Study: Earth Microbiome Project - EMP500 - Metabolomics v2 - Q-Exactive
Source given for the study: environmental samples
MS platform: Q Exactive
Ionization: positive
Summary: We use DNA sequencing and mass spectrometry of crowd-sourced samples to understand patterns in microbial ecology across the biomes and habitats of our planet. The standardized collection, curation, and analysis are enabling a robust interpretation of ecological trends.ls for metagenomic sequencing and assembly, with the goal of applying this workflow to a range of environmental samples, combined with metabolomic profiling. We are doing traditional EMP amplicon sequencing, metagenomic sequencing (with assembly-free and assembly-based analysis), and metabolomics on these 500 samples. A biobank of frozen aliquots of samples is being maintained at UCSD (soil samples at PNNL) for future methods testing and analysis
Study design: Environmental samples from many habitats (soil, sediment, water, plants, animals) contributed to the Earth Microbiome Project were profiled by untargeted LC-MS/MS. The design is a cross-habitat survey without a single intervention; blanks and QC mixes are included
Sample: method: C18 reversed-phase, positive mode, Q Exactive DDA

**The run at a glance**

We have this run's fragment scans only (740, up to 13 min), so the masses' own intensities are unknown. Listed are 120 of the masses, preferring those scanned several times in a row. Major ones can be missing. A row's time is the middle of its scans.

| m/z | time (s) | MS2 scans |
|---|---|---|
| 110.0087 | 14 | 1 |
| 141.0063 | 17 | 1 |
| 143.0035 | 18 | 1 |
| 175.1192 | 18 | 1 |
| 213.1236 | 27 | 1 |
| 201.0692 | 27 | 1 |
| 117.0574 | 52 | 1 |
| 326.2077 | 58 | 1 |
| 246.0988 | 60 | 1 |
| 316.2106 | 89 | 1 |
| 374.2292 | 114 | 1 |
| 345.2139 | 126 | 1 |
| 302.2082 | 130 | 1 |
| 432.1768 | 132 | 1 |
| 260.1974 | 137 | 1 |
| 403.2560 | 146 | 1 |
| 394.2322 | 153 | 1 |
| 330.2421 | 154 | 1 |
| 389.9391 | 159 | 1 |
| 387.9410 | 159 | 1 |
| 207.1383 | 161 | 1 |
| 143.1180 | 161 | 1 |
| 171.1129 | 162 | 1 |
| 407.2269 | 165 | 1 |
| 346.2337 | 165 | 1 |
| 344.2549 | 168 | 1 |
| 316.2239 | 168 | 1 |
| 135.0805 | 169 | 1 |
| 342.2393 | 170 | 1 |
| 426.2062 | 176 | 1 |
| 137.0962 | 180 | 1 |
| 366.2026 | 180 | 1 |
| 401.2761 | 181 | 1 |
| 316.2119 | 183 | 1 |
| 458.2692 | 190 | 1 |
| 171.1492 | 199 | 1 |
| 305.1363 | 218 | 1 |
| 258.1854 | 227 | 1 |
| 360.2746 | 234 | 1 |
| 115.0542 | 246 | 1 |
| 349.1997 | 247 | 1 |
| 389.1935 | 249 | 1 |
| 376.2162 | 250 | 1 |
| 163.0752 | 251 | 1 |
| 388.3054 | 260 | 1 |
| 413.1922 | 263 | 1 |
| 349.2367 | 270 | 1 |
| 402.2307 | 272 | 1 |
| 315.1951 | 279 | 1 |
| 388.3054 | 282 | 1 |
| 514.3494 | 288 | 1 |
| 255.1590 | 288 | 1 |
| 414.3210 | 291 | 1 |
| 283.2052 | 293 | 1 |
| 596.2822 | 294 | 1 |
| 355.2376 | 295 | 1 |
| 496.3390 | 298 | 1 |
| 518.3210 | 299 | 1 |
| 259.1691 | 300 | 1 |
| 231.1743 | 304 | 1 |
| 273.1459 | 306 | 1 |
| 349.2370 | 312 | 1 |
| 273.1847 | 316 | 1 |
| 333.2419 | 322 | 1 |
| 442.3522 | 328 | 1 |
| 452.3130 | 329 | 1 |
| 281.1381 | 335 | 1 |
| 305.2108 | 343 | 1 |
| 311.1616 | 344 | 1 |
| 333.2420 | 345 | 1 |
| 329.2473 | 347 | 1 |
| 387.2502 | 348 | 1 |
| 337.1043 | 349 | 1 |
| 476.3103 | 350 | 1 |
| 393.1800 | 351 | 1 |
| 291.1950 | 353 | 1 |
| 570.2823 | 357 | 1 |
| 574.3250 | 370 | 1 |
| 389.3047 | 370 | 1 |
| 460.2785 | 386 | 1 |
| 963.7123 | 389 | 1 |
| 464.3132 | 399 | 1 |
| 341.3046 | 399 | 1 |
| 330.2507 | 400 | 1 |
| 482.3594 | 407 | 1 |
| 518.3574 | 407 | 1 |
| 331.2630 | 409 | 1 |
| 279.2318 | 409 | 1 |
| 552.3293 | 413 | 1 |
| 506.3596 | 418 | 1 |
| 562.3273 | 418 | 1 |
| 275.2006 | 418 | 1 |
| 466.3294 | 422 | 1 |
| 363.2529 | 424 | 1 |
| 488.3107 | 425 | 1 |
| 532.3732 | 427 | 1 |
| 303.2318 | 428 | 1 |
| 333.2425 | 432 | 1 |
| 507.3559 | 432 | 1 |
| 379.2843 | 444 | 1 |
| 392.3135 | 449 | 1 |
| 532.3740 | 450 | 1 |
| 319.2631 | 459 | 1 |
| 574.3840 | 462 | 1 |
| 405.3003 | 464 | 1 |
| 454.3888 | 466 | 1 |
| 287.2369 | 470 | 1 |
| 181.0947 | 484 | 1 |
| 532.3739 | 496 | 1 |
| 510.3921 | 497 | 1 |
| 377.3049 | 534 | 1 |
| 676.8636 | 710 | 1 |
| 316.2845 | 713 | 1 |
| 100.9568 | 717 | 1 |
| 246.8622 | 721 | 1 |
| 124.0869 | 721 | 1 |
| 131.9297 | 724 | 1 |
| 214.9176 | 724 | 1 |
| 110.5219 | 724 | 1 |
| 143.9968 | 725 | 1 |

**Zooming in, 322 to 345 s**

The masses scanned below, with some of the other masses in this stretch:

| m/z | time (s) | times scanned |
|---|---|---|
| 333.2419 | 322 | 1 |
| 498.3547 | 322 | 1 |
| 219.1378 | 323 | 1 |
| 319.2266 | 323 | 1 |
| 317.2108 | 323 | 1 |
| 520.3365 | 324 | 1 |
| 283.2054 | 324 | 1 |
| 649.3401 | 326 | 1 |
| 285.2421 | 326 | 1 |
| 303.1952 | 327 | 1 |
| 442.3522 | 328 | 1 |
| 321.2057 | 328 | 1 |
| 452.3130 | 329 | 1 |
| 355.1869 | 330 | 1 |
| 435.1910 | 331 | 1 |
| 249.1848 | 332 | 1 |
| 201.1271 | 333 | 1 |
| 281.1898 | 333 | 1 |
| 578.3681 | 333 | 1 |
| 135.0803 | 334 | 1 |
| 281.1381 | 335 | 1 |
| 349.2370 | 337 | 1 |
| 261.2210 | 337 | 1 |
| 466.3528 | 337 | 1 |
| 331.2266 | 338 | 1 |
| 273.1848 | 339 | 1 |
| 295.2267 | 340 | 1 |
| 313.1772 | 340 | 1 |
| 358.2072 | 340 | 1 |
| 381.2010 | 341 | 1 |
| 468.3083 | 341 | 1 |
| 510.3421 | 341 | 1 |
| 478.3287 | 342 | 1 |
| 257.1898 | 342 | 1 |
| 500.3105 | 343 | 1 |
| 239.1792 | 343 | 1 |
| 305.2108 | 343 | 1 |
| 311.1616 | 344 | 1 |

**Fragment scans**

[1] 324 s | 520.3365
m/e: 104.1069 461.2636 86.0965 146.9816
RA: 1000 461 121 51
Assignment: Ion C24H52NNaO7P+, likely [M+Na]+ of C24H52NO7P; structure open. Confidence 0.98. Class: Glycerophospholipids.
Fragment ions: 86.0965 C5H12N+; 104.1069 C5H14NO+; 146.9816 C2H5NaO4P+; 461.2636 C21H43NaO7P+
Chance of each structure for C24H52NO7P [M+Na]+: 1-O-(1-hydroxyhexadecyl)-glycero-3-phosphocholine, CCCCCCCCCCCCCCCC(O)OCC(O)COP(=O)([O-])OCC[N+](C)(C)C, p=17%; CCCCCCCCCCCCCCCCOOCC(O)COP(=O)([O-])OCC[N+](C)(C)C, p=5%; none of these, p=78%

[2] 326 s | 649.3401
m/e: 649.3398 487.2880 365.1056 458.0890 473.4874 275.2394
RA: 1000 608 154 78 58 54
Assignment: Tentative composition C29H54NaO14+.
Fragment ions: 365.1056 C12H22NaO11+; 487.2880 C23H44NaO9+; 649.3398 C29H54NaO14+ (precursor)

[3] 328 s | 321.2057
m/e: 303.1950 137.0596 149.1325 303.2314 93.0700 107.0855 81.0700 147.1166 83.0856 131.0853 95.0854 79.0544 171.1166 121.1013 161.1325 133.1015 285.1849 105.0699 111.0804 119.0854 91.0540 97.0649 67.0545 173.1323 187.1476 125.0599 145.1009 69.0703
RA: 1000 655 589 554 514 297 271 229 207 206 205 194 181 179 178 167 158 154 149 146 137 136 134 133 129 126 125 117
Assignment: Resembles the [M+H-2H2O]+ spectrum of FA 18:2;O3 (m/z 293.2111); the precursor differs by +CO. That gives C19H29O4+. The link is tentative.
Fragment ions: 67.0545 C5H7+; 69.0703 C5H9+; 79.0544 C6H7+; 81.0700 C6H9+; 83.0856 C6H11+; 91.0540 C7H7+; 93.0700 C7H9+; 95.0854 C7H11+; 97.0649 C6H9O+; 105.0699 C8H9+; 107.0855 C8H11+; 111.0804 C7H11O+; 119.0854 C9H11+; 121.1013 C9H13+; 125.0599 C7H9O2+; 131.0853 C10H11+; 133.1015 C10H13+; 137.0596 C8H9O2+; 145.1009 C11H13+; 147.1166 C11H15+; 149.1325 C11H17+; 161.1325 C12H17+; 171.1166 C13H15+; 173.1323 C13H17+; 285.1849 C19H25O2+; 303.1950 C19H27O3+

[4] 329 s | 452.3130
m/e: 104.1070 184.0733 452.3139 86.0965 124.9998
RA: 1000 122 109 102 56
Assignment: Ion C22H47NO6P+, likely [M+H]+ of C22H46NO6P; structure open. Confidence 0.94. Class: Glycerophospholipids.
Fragment ions: 86.0965 C5H12N+; 104.1070 C5H14NO+; 124.9998 C2H6O4P+; 184.0733 C5H15NO4P+; 452.3139 C22H47NO6P+ (precursor)

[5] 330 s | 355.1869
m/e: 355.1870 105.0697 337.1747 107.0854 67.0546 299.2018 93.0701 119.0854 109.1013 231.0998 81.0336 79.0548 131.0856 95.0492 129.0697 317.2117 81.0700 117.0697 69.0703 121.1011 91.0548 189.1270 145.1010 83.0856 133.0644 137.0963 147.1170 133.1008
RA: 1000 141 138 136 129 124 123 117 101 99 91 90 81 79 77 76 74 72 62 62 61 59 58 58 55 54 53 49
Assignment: Tentative composition C20H28NaO4+. This scan alone may not settle the call. Confidence 0.71.
Fragment ions: 67.0546 C5H7+; 69.0703 C5H9+; 79.0548 C6H7+; 81.0336 C5H5O+; 81.0700 C6H9+; 83.0856 C6H11+; 91.0548 C7H7+; 93.0701 C7H9+; 95.0492 C6H7O+; 105.0697 C8H9+; 107.0854 C8H11+; 109.1013 C8H13+; 117.0697 C9H9+; 119.0854 C9H11+; 121.1011 C9H13+; 129.0697 C10H9+; 131.0856 C10H11+; 133.0644 C9H9O+; 133.1008 C10H13+; 137.0963 C9H13O+; 145.1010 C11H13+; 147.1170 C11H15+; 189.1270 C13H17O+; 231.0998 C12H16NaO3+; 355.1870 C20H28NaO4+ (precursor)

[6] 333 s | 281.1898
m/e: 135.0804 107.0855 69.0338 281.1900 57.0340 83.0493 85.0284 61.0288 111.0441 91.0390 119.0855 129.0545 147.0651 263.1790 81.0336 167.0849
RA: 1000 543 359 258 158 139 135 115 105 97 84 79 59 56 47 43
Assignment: The ion is C20H25O+. This scan alone may not settle the call. Confidence 0.94.
Fragment ions: 57.0340 C3H5O+; 69.0338 C4H5O+; 81.0336 C5H5O+; 83.0493 C5H7O+; 107.0855 C8H11+; 119.0855 C9H11+; 135.0804 C9H11O+; 167.0849 C13H11+; 263.1790 C20H23+; 281.1900 C20H25O+ (precursor)

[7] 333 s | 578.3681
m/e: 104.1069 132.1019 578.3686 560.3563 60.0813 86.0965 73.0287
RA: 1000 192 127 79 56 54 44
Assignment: Tentative composition C32H52NO8+. Confidence 0.52.
Fragment ions: 60.0813 C3H10N+; 73.0287 C3H5O2+; 86.0965 C5H12N+; 104.1069 C5H14NO+; 132.1019 C6H14NO2+; 560.3563 C32H50NO7+; 578.3686 C32H52NO8+ (precursor)

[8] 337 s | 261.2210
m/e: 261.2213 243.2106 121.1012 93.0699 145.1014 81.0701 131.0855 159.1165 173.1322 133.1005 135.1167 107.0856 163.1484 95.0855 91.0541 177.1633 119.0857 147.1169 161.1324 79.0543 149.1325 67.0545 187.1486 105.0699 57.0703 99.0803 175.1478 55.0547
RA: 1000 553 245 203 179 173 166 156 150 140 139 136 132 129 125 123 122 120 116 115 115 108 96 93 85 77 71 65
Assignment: Tentatively the lipid FA 18:3 (C18H30O2, [M+H-H2O]+). Confidence 0.54.
Fragment ions: 55.0547 C4H7+; 57.0703 C4H9+; 67.0545 C5H7+; 79.0543 C6H7+; 81.0701 C6H9+; 91.0541 C7H7+; 93.0699 C7H9+; 95.0855 C7H11+; 99.0803 C6H11O+; 105.0699 C8H9+; 107.0856 C8H11+; 119.0857 C9H11+; 121.1012 C9H13+; 131.0855 C10H11+; 133.1005 C10H13+; 135.1167 C10H15+; 145.1014 C11H13+; 147.1169 C11H15+; 149.1325 C11H17+; 159.1165 C12H15+; 161.1324 C12H17+; 163.1484 C12H19+; 173.1322 C13H17+; 175.1478 C13H19+; 177.1633 C13H21+; 187.1486 C14H19+; 243.2106 C18H27+; 261.2213 C18H29O+ (precursor)

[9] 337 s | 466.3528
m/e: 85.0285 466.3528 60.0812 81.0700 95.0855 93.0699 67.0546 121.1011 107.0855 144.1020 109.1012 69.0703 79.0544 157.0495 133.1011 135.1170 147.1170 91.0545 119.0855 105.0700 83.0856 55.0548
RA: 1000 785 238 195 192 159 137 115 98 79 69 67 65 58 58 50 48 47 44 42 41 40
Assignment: Lipid: CAR 20:3;O (C27H47NO5, [M+H]+). Only the carbons, unsaturation and extra oxygens of the chain are known.
Fragment ions: 55.0548 C4H7+; 60.0812 C3H10N+; 67.0546 C5H7+; 69.0703 C5H9+; 79.0544 C6H7+; 81.0700 C6H9+; 83.0856 C6H11+; 85.0285 C4H5O2+; 91.0545 C7H7+; 93.0699 C7H9+; 95.0855 C7H11+; 105.0700 C8H9+; 107.0855 C8H11+; 109.1012 C8H13+; 119.0855 C9H11+; 121.1011 C9H13+; 133.1011 C10H13+; 135.1170 C10H15+; 144.1020 C7H14NO2+; 147.1170 C11H15+; 157.0495 C7H9O4+; 466.3528 C27H48NO5+ (precursor)

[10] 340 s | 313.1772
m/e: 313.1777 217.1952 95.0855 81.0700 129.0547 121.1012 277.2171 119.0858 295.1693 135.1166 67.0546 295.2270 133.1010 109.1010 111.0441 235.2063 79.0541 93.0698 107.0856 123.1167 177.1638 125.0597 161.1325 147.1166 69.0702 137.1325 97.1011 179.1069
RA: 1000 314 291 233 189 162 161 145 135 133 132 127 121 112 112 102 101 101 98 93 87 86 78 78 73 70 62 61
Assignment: The ion is C18H26NaO3+. This ion alone may not settle the call. Confidence 0.98.
Fragment ions: 67.0546 C5H7+; 69.0702 C5H9+; 79.0541 C6H7+; 81.0700 C6H9+; 93.0698 C7H9+; 95.0855 C7H11+; 97.1011 C7H13+; 107.0856 C8H11+; 109.1010 C8H13+; 111.0441 C6H7O2+; 119.0858 C9H11+; 121.1012 C9H13+; 123.1167 C9H15+; 125.0597 C7H9O2+; 129.0547 C6H9O3+; 133.1010 C10H13+; 135.1166 C10H15+; 137.1325 C10H17+; 147.1166 C11H15+; 161.1325 C12H17+; 177.1638 C13H21+; 179.1069 C11H15O2+; 217.1952 C16H25+; 313.1777 C18H26NaO3+ (precursor)

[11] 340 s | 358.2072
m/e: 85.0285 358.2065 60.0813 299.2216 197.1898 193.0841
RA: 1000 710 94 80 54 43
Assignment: Ranked ion formulas (unconfirmed): C14H32NO9+ 0.86. If C14H32NO9+: fragment formulas: 197.1898 C13H25O+, 85.0285 C4H5O2+, 60.0813 C3H10N+.

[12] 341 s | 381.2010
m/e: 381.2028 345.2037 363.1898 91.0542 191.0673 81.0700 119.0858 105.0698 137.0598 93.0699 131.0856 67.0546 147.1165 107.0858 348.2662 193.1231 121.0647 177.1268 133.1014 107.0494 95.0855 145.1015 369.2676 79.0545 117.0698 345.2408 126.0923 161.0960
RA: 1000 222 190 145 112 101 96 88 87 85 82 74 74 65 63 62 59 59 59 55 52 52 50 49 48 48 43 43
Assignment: Tentative composition C22H30NaO4+. Confidence 0.70.
Fragment ions: 67.0546 C5H7+; 79.0545 C6H7+; 81.0700 C6H9+; 91.0542 C7H7+; 93.0699 C7H9+; 95.0855 C7H11+; 105.0698 C8H9+; 107.0494 C7H7O+; 107.0858 C8H11+; 117.0698 C9H9+; 119.0858 C9H11+; 121.0647 C8H9O+; 131.0856 C10H11+; 133.1014 C10H13+; 137.0598 C8H9O2+; 145.1015 C11H13+; 147.1165 C11H15+; 161.0960 C11H13O+; 177.1268 C12H17O+; 191.0673 C9H12NaO3+; 193.1231 C12H17O2+; 381.2028 C22H30NaO4+ (precursor)

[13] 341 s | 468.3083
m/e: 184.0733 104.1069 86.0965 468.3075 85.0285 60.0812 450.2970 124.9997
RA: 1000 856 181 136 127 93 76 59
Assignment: [M+H]+ of LPC 14:0, C22H46NO7P (rule-based lipid annotation).
Fragment ions: 60.0812 C3H10N+; 85.0285 C4H5O2+; 86.0965 C5H12N+; 104.1069 C5H14NO+; 124.9997 C2H6O4P+; 184.0733 C5H15NO4P+; 450.2970 C22H45NO6P+; 468.3075 C22H47NO7P+ (precursor)

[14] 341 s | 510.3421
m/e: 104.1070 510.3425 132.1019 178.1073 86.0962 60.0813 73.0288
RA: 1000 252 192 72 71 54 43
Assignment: Likely LDGCC 18:4, CCC=CCC=CCC=CCC=CCCCCC(=O)OCC(O)COC(OCC[N+](C)(C)C)C(=O)[O-] or a close isomer (C28H47NO7, [M+H]+). Confidence 0.76. Class: Fatty Acyls.
Fragment ions: 60.0813 C3H10N+; 73.0288 C3H5O2+; 86.0962 C5H12N+; 104.1070 C5H14NO+; 132.1019 C6H14NO2+; 178.1073 C7H16NO4+; 510.3425 C28H48NO7+ (precursor)

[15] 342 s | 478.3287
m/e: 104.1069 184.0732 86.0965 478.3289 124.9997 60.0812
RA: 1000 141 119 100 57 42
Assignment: Likely the lipid LPC O-16:2 (C24H48NO6P, [M+H]+). Confidence 0.80.
Fragment ions: 60.0812 C3H10N+; 86.0965 C5H12N+; 104.1069 C5H14NO+; 124.9997 C2H6O4P+; 184.0732 C5H15NO4P+; 478.3289 C24H49NO6P+ (precursor)

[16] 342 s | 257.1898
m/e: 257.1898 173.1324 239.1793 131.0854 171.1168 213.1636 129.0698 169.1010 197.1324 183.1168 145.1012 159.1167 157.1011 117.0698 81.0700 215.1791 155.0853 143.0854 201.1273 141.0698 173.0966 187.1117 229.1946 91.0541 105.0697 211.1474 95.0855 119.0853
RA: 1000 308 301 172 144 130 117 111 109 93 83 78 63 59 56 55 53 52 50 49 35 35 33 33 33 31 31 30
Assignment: The ion is C18H25O+. Confidence 1.00.
Fragment ions: 81.0700 C6H9+; 91.0541 C7H7+; 95.0855 C7H11+; 105.0697 C8H9+; 117.0698 C9H9+; 119.0853 C9H11+; 129.0698 C10H9+; 131.0854 C10H11+; 141.0698 C11H9+; 143.0854 C11H11+; 145.1012 C11H13+; 155.0853 C12H11+; 157.1011 C12H13+; 159.1167 C12H15+; 169.1010 C13H13+; 171.1168 C13H15+; 173.0966 C12H13O+; 173.1324 C13H17+; 183.1168 C14H15+; 187.1117 C13H15O+; 197.1324 C15H17+; 201.1273 C14H17O+; 211.1474 C16H19+; 213.1636 C16H21+; 215.1791 C16H23+; 229.1946 C17H25+; 239.1793 C18H23+; 257.1898 C18H25O+ (precursor)

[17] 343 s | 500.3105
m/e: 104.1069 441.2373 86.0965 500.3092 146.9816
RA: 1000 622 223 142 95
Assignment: Appears at about the same time as scan 15, and together they fit one molecule, C24H48NO6P, as [M+H]+ there and [M+Na]+ here. Tentatively the lipid LPC O-16:2 (C24H48NO6P, [M+Na]+). Confidence 0.60.
Fragment ions: 86.0965 C5H12N+; 104.1069 C5H14NO+; 146.9816 C2H5NaO4P+; 441.2373 C21H39NaO6P+; 500.3092 C24H48NNaO6P+ (precursor)

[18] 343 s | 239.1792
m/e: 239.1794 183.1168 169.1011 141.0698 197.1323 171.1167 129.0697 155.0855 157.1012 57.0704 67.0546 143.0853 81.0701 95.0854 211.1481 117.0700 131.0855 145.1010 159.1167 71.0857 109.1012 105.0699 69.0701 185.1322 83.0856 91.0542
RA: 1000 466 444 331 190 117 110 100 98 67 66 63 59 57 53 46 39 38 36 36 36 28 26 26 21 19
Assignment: The ion is C18H23+. Confidence 0.98.
Fragment ions: 57.0704 C4H9+; 67.0546 C5H7+; 69.0701 C5H9+; 71.0857 C5H11+; 81.0701 C6H9+; 83.0856 C6H11+; 91.0542 C7H7+; 95.0854 C7H11+; 105.0699 C8H9+; 109.1012 C8H13+; 117.0700 C9H9+; 129.0697 C10H9+; 131.0855 C10H11+; 141.0698 C11H9+; 143.0853 C11H11+; 145.1010 C11H13+; 155.0855 C12H11+; 157.1012 C12H13+; 159.1167 C12H15+; 169.1011 C13H13+; 171.1167 C13H15+; 183.1168 C14H15+; 185.1322 C14H17+; 197.1323 C15H17+; 211.1481 C16H19+; 239.1794 C18H23+ (precursor)

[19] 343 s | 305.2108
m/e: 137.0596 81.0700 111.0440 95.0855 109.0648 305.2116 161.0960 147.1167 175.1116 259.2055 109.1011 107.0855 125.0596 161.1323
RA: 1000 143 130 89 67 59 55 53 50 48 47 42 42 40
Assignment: The ion is C19H29O3+. Confidence 0.98.
Fragment ions: 81.0700 C6H9+; 95.0855 C7H11+; 107.0855 C8H11+; 109.0648 C7H9O+; 109.1011 C8H13+; 111.0440 C6H7O2+; 125.0596 C7H9O2+; 137.0596 C8H9O2+; 147.1167 C11H15+; 161.0960 C11H13O+; 161.1323 C12H17+; 175.1116 C12H15O+; 259.2055 C18H27O+; 305.2116 C19H29O3+ (precursor)

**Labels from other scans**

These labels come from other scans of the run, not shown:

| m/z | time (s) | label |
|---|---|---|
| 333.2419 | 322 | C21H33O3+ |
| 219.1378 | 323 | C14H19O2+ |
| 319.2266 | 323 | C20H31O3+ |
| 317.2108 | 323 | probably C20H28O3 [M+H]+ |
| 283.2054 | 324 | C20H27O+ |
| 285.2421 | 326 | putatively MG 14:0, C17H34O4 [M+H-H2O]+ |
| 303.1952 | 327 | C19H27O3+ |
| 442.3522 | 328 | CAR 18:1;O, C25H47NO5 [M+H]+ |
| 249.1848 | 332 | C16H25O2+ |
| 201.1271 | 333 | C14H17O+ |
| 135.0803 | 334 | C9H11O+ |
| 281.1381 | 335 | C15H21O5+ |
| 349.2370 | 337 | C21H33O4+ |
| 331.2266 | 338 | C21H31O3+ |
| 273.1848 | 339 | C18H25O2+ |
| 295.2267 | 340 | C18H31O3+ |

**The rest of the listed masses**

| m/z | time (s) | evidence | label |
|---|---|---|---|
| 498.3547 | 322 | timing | probably [M+H]+ of the molecule that gives 520.3365 (C24H52NO7P) |
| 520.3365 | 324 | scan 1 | probably C24H52NO7P [M+Na]+ |
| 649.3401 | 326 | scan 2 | tentatively C29H54NaO14+ |
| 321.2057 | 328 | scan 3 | C19H29O4+ |
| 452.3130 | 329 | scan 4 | probably C22H46NO6P [M+H]+ |
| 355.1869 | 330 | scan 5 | tentatively C20H28NaO4+ |
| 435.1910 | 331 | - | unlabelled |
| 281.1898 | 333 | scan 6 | probably C20H25O+ |
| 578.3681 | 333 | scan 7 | tentatively C32H52NO8+ |
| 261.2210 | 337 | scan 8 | tentatively FA 18:3, C18H30O2 [M+H-H2O]+ |
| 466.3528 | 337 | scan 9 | CAR 20:3;O, C27H47NO5 [M+H]+ |
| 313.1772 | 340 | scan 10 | probably C18H26NaO3+ |
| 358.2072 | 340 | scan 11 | unlabelled |
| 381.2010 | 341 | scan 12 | tentatively C22H30NaO4+ |
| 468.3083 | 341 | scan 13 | LPC 14:0, C22H46NO7P [M+H]+ |
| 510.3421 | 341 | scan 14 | likely LDGCC 18:4 or an isomer, C28H47NO7 [M+H]+ |
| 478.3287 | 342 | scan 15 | likely LPC O-16:2, C24H48NO6P [M+H]+ |
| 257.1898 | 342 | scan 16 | C18H25O+ |
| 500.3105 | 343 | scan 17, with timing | probably [M+Na]+ of the molecule that gives 478.3287 (likely LPC O-16:2) |
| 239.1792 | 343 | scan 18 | C18H23+ |
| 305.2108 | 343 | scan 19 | C19H29O3+ |
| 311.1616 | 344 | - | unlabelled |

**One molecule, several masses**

- At 324 s, 2 masses probably come from one molecule, C24H52NO7P: 520.3365 [M+Na]+ and 498.3547 [M+H]+.
- At 342 s, 2 masses probably come from one molecule, likely LPC O-16:2 (C24H48NO6P): 478.3287 [M+H]+ and 500.3105 [M+Na]+.